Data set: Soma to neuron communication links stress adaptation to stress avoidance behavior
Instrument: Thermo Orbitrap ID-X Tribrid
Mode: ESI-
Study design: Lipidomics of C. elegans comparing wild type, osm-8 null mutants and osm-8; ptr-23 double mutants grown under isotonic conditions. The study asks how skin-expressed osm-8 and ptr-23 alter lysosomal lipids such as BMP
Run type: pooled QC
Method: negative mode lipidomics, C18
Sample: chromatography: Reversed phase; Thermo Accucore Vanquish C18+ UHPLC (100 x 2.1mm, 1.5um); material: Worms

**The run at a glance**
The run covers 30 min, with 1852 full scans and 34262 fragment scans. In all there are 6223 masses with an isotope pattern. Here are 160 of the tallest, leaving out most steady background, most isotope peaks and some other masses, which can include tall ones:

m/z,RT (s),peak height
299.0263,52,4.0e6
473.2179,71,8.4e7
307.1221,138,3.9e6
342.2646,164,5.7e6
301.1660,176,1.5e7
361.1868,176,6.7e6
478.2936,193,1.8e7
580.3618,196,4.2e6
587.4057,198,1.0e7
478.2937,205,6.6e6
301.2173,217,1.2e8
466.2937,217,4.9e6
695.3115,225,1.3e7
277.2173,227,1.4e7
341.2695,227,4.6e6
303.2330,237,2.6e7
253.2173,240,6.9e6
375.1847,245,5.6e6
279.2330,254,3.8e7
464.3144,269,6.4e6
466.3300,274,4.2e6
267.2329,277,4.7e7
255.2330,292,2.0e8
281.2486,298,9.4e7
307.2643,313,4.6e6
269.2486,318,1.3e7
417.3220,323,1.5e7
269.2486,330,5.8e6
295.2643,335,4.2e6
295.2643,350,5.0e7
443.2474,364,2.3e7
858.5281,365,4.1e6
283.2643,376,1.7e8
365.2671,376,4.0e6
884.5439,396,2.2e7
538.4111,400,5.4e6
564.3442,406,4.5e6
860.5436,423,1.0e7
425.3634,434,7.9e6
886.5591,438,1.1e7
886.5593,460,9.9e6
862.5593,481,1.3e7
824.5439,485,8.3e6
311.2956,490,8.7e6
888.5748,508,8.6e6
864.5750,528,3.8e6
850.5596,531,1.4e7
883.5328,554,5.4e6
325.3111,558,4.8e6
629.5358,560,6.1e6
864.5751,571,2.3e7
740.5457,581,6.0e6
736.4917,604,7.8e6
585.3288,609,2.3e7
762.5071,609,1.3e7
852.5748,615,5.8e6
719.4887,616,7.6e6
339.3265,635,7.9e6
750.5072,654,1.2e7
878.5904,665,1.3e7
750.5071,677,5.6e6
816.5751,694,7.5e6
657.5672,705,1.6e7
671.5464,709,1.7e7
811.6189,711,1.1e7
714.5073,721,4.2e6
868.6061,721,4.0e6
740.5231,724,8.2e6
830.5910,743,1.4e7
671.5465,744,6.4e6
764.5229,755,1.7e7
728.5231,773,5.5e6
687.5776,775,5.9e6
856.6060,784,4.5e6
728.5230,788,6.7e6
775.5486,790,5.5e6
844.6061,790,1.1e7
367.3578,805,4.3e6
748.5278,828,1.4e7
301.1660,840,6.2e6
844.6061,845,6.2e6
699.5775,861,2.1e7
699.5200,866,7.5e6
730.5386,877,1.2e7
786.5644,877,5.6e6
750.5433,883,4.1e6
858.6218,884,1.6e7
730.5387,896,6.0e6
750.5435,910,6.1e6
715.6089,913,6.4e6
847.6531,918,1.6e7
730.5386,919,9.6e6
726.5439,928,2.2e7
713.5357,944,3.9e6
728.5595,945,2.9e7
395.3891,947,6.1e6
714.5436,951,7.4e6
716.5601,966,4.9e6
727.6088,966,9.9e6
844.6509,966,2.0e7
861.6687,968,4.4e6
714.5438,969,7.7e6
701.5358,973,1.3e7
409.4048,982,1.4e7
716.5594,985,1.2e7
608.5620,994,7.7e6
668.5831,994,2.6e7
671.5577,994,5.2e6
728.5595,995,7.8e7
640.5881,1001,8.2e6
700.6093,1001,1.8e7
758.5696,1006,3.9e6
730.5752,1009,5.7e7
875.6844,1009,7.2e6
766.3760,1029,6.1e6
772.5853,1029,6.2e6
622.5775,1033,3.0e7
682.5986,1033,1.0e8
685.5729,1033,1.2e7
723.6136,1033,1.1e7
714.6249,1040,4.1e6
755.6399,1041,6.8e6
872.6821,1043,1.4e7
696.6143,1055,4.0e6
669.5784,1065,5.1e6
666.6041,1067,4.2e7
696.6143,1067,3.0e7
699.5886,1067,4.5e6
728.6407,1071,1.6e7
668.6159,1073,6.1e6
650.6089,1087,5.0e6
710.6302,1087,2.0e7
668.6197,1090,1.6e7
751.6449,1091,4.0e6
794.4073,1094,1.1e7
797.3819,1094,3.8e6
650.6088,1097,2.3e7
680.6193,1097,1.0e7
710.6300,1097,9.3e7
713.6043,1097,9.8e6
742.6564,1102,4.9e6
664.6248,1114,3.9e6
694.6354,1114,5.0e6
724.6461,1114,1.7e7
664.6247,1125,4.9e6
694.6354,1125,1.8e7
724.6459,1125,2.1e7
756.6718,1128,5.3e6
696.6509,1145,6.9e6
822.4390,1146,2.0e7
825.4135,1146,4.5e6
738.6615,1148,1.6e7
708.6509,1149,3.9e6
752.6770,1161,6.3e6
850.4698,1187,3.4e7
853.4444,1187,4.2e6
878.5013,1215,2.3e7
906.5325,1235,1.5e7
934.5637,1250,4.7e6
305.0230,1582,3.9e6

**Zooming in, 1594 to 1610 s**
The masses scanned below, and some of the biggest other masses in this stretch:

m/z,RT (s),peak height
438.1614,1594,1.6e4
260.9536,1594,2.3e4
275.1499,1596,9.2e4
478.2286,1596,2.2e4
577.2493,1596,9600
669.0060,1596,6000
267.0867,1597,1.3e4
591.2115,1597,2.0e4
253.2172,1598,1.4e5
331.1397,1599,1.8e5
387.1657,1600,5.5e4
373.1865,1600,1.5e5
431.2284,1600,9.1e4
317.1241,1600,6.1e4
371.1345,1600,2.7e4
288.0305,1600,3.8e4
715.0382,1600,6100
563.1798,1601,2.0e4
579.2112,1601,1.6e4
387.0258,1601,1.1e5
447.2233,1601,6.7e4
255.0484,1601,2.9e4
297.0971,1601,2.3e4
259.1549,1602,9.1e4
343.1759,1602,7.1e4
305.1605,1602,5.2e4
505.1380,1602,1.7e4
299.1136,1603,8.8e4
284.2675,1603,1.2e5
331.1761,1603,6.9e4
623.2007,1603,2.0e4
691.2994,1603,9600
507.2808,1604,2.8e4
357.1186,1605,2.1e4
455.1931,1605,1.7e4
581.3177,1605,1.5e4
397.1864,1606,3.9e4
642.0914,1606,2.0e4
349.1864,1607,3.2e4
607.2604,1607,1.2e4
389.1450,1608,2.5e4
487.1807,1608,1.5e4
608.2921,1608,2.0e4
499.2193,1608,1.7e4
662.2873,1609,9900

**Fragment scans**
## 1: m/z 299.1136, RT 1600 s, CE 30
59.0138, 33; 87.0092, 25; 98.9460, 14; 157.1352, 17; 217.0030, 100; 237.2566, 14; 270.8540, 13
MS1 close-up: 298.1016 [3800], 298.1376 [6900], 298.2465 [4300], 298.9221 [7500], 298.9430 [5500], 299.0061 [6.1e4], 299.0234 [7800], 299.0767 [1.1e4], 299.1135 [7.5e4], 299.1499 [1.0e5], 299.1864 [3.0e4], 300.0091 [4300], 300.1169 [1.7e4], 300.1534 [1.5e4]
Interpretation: Ion formula probably C14H19O7-. Another ion of the same compound would help confirm this. Much of the strong signal is not assigned to this ion. The spectrum may be mixed.

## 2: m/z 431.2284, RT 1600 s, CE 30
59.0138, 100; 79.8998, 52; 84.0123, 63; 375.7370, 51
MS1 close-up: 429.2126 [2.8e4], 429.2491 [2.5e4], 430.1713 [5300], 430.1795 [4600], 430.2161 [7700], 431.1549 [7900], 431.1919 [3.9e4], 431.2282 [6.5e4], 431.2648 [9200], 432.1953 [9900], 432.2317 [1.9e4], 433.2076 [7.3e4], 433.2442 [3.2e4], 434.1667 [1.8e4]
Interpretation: Ion formula probably C21H35O9-. A better scan would help confirm this. Much of the strong signal is not assigned to this ion.

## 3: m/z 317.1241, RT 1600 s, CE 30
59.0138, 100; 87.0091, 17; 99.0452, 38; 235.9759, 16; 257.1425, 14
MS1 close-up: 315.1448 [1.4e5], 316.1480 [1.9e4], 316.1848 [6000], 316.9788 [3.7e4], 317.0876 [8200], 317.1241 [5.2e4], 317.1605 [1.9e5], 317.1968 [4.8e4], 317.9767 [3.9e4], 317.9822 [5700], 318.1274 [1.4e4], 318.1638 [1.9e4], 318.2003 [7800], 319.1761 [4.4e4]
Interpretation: Ion formula C14H21O8-; adduct and structure open. A better scan would help confirm this. The spectrum may be mixed.
Peak assignments:
- 99.0452: C5H7O2-
- 87.0091: C3H3O3-
- 59.0138: C2H3O2-

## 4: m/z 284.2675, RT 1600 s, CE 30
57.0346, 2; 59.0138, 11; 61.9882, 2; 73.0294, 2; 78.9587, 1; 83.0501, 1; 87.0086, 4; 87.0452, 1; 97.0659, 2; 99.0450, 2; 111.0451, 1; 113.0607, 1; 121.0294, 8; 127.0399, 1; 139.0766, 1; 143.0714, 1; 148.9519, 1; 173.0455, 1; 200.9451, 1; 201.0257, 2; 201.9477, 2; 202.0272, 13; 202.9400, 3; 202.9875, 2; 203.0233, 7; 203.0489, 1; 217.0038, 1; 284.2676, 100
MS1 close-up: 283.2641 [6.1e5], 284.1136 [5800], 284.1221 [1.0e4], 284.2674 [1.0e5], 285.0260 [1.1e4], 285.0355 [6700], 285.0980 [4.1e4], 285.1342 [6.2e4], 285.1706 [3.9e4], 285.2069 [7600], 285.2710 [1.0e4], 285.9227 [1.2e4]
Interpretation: Ion formula probably C18H35O2-. What was isolated is the M+1 isotope of that ion.

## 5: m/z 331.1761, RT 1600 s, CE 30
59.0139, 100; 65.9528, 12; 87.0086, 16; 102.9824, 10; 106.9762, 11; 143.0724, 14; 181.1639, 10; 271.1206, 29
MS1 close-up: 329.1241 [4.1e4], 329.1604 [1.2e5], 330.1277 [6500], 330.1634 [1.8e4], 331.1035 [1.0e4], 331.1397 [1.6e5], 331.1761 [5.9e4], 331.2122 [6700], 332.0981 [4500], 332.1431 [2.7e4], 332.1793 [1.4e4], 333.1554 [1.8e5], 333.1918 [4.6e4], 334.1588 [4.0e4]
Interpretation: Ion formula C16H27O7-; adduct and structure open. A better scan would help confirm this. The spectrum may be mixed.
Peak assignments:
- 87.0086: C3H3O3-
- 59.0139: C2H3O2-

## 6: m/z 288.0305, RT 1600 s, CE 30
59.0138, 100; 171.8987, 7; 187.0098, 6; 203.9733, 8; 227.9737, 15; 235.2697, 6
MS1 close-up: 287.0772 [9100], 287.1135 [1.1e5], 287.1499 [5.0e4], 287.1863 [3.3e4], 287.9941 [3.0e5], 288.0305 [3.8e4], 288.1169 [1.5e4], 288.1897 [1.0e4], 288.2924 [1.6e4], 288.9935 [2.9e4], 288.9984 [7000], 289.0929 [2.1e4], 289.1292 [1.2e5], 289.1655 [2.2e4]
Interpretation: Candidate ion formulas, none certain: C11H12Cl2N3O2- 0.10. The spectrum may be mixed.

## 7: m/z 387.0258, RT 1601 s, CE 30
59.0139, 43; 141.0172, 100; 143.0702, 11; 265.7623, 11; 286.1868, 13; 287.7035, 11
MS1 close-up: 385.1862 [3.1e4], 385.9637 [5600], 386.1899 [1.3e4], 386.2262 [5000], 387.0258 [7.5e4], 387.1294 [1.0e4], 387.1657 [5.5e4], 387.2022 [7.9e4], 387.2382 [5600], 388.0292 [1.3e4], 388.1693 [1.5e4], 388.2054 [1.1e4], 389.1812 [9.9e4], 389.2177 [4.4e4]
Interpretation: Reads as salt cluster ion (C10H15O10Na4-). The spectrum may be mixed.

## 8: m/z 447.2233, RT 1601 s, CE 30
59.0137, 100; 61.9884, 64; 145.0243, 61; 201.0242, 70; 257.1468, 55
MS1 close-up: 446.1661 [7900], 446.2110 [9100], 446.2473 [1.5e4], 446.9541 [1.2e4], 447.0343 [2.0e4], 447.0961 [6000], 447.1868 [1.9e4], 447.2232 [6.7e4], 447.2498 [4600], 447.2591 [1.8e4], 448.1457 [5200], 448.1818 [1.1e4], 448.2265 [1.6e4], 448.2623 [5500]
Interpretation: Ion formula probably C21H35O10-. The spectrum may be mixed.

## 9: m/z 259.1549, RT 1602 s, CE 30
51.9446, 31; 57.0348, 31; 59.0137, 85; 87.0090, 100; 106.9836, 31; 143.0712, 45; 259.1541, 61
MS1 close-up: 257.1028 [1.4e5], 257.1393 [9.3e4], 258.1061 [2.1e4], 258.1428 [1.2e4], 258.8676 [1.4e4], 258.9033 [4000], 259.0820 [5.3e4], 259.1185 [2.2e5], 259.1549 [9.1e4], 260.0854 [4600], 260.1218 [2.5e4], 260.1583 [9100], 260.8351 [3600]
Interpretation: Ion formula C13H23O5-; adduct and structure open.
Peak assignments:
- 259.1541: C13H23O5- (precursor)
- 143.0712: C7H11O3-
- 87.0090: C3H3O3-
- 59.0137: C2H3O2-
- 57.0348: C3H5O-

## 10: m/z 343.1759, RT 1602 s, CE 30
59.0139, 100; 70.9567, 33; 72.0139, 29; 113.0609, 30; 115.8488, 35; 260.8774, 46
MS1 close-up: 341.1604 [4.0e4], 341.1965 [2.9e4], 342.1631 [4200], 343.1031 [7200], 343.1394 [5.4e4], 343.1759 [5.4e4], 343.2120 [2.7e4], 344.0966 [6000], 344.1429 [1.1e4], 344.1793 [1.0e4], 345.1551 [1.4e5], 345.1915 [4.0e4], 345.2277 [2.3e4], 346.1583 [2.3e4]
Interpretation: Ion formula probably C17H27O7-. The spectrum may be mixed.

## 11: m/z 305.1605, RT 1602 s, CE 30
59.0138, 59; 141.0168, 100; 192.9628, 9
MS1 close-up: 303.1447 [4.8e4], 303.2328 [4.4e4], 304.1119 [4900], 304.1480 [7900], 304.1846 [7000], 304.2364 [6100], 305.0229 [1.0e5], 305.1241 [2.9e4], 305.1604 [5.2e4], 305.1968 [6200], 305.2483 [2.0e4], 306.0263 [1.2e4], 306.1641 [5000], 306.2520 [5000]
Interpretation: Ion formula C14H25O7-; adduct and structure open. Another ion of the same compound would help confirm this. Much of the strong signal is not assigned to this ion. The spectrum may be mixed.

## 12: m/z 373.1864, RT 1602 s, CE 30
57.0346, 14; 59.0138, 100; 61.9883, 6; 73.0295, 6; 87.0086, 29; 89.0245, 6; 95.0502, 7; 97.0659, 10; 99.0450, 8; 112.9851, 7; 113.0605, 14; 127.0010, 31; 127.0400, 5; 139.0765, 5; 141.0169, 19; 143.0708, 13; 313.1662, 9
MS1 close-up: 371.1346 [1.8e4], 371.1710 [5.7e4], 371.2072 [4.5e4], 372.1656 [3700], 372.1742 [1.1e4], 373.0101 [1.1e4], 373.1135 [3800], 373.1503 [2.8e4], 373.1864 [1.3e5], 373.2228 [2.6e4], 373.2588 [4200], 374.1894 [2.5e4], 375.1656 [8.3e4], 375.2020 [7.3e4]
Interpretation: Ion formula C18H29O8-; adduct and structure open.
Peak assignments:
- 313.1662: C16H25O6- (loss of C2H4O2)
- 143.0708: C7H11O3-
- 139.0765: C8H11O2-
- 127.0400: C6H7O3-
- 113.0605: C6H9O2-
- 99.0450: C5H7O2-
- 97.0659: C6H9O-
- 95.0502: C6H7O-
- 89.0245: C3H5O3-
- 87.0086: C3H3O3-
- 73.0295: C3H5O2-
- 59.0138: C2H3O2-
- 57.0346: C3H5O-

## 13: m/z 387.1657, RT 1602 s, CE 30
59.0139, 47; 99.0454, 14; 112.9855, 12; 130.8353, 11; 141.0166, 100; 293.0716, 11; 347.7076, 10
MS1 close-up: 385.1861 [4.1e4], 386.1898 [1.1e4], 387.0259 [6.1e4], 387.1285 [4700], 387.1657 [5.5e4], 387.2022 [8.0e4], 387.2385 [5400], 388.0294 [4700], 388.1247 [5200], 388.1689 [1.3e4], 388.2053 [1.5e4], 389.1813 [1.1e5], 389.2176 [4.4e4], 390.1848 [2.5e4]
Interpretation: Ion formula probably C18H27O9-. A better scan would help confirm this. Much of the strong signal is not assigned to this ion. The spectrum may be mixed.

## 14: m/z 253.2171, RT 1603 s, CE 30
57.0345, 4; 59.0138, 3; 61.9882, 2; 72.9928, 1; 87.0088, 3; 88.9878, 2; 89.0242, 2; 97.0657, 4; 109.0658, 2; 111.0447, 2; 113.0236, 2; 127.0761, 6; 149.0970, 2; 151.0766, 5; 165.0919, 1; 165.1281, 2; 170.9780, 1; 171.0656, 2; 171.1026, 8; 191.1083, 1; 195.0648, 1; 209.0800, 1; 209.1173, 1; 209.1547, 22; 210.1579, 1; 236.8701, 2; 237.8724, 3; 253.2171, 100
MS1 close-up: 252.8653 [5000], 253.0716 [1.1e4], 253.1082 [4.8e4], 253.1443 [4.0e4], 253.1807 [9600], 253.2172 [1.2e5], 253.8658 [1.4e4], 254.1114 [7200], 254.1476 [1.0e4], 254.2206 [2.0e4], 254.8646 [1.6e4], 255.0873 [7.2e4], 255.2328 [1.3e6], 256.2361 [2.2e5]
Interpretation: Likely formula C16H30O2 ([M-H]-, ion C16H29O2-). The spectrum may be mixed.
Peak assignments:
- 253.2171: C16H29O2- (precursor)
- 209.1547: C13H21O2- (loss of C3H8)
- 165.1281: C11H17O- (loss of C5H12O)
- 127.0761: C7H11O2-
- 111.0447: C6H7O2-
- 109.0658: C7H9O-
- 97.0657: C6H9O-
- 59.0138: C2H3O2-
- 57.0345: C3H5O-

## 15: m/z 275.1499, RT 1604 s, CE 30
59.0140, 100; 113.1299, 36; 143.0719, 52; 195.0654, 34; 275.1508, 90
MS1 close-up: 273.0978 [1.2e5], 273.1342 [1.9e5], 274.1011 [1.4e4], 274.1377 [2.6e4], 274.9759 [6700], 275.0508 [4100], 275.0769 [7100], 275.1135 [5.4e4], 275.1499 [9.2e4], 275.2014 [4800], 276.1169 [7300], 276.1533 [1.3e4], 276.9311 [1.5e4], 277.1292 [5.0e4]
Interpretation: Ion formula C13H23O6-; adduct and structure open.
Peak assignments:
- 275.1508: C13H23O6- (precursor)
- 195.0654: C10H11O4-
- 143.0719: C7H11O3-
- 59.0140: C2H3O2-

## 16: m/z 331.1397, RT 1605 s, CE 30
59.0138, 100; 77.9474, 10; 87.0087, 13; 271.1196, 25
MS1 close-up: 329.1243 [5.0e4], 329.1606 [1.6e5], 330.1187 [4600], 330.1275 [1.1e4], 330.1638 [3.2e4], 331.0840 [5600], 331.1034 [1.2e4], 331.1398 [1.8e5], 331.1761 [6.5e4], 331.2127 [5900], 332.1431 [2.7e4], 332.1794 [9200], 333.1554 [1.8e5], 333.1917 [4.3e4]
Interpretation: Ion formula C15H23O8-; adduct and structure open.
Peak assignments:
- 271.1196: C13H19O6- (loss of C2H4O2)
- 87.0087: C3H3O3-
- 59.0138: C2H3O2-

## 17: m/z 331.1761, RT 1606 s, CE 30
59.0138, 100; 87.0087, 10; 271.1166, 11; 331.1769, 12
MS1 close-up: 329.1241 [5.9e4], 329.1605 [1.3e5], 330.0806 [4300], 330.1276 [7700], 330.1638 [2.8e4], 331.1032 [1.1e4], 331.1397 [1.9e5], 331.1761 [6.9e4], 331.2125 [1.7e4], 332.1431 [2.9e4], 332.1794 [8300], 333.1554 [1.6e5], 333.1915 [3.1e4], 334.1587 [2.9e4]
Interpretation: Ion formula C16H27O7-; adduct and structure open.
Peak assignments:
- 331.1769: C16H27O7- (precursor)
- 87.0087: C3H3O3-
- 59.0138: C2H3O2-

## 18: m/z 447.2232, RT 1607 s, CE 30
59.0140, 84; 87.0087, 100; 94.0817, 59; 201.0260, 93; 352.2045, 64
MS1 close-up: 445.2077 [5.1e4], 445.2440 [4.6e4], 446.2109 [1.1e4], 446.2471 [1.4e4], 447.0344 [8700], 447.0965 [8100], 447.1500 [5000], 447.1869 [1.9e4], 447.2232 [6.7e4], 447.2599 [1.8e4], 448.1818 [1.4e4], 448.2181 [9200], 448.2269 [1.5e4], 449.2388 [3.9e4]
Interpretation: Ion formula C21H35O10-; adduct and structure open.
Peak assignments:
- 87.0087: C3H3O3-
- 59.0140: C2H3O2-

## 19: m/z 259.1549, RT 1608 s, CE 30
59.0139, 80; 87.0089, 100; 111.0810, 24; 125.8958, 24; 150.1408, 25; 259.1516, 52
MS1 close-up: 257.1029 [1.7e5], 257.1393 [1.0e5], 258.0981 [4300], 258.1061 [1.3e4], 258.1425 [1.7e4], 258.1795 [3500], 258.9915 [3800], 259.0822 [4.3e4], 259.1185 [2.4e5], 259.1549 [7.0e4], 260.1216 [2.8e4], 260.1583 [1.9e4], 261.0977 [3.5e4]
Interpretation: Ion formula C13H23O5-; adduct and structure open.
Peak assignments:
- 111.0810: C7H11O-
- 87.0089: C3H3O3-
- 59.0139: C2H3O2-

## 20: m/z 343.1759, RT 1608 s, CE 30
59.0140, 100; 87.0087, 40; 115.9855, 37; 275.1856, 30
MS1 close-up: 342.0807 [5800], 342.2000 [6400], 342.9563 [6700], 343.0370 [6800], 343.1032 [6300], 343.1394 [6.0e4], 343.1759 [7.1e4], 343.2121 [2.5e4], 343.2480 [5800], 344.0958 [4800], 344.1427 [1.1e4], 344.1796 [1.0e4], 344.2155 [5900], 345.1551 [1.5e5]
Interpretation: Ion formula C17H27O7-; adduct and structure open.
Peak assignments:
- 87.0087: C3H3O3-
- 59.0140: C2H3O2-

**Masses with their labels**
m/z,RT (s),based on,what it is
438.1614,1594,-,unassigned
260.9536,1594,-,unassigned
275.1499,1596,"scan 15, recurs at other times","C13H23O6- (perhaps background, or a peak's tail)"
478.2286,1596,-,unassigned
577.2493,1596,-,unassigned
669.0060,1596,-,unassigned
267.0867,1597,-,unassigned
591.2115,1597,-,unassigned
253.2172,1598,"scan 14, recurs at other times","probably C16H30O2 [M-H]- (the spectrum may be mixed) (perhaps background, or a peak's tail)"
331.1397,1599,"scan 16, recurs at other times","C15H23O8- (perhaps background, or a peak's tail)"
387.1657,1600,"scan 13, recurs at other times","tentatively C18H27O9- (the spectrum may be mixed) (perhaps background, or a peak's tail)"
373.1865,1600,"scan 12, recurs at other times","C18H29O8- (perhaps background, or a peak's tail)"
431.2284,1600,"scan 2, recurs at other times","tentatively C21H35O9- (the spectrum may be mixed) (perhaps background, or a peak's tail)"
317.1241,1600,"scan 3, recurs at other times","probably C14H21O8- (the spectrum may be mixed) (perhaps background, or a peak's tail)"
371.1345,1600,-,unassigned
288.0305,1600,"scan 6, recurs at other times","unassigned (perhaps background, or a peak's tail)"
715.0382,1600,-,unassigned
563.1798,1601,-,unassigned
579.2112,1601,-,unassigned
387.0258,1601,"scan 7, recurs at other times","probably a salt cluster ion (perhaps background, or a peak's tail)"
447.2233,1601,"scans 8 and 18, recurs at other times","tentatively C21H35O10- (the spectrum may be mixed) (perhaps background, or a peak's tail)"
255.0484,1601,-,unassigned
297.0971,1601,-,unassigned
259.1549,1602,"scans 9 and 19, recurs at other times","C13H23O5- (perhaps background, or a peak's tail)"
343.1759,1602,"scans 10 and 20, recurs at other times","tentatively C17H27O7- (the spectrum may be mixed) (perhaps background, or a peak's tail)"
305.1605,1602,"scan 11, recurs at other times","probably C14H25O7- (the spectrum may be mixed) (perhaps background, or a peak's tail)"
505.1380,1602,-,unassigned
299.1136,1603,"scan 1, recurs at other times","tentatively C14H19O7- (the spectrum may be mixed) (perhaps background, or a peak's tail)"
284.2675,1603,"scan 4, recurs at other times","perhaps an isotope peak of C18H35O2- (perhaps background, or a peak's tail)"
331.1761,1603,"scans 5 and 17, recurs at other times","probably C16H27O7- (the spectrum may be mixed) (perhaps background, or a peak's tail)"
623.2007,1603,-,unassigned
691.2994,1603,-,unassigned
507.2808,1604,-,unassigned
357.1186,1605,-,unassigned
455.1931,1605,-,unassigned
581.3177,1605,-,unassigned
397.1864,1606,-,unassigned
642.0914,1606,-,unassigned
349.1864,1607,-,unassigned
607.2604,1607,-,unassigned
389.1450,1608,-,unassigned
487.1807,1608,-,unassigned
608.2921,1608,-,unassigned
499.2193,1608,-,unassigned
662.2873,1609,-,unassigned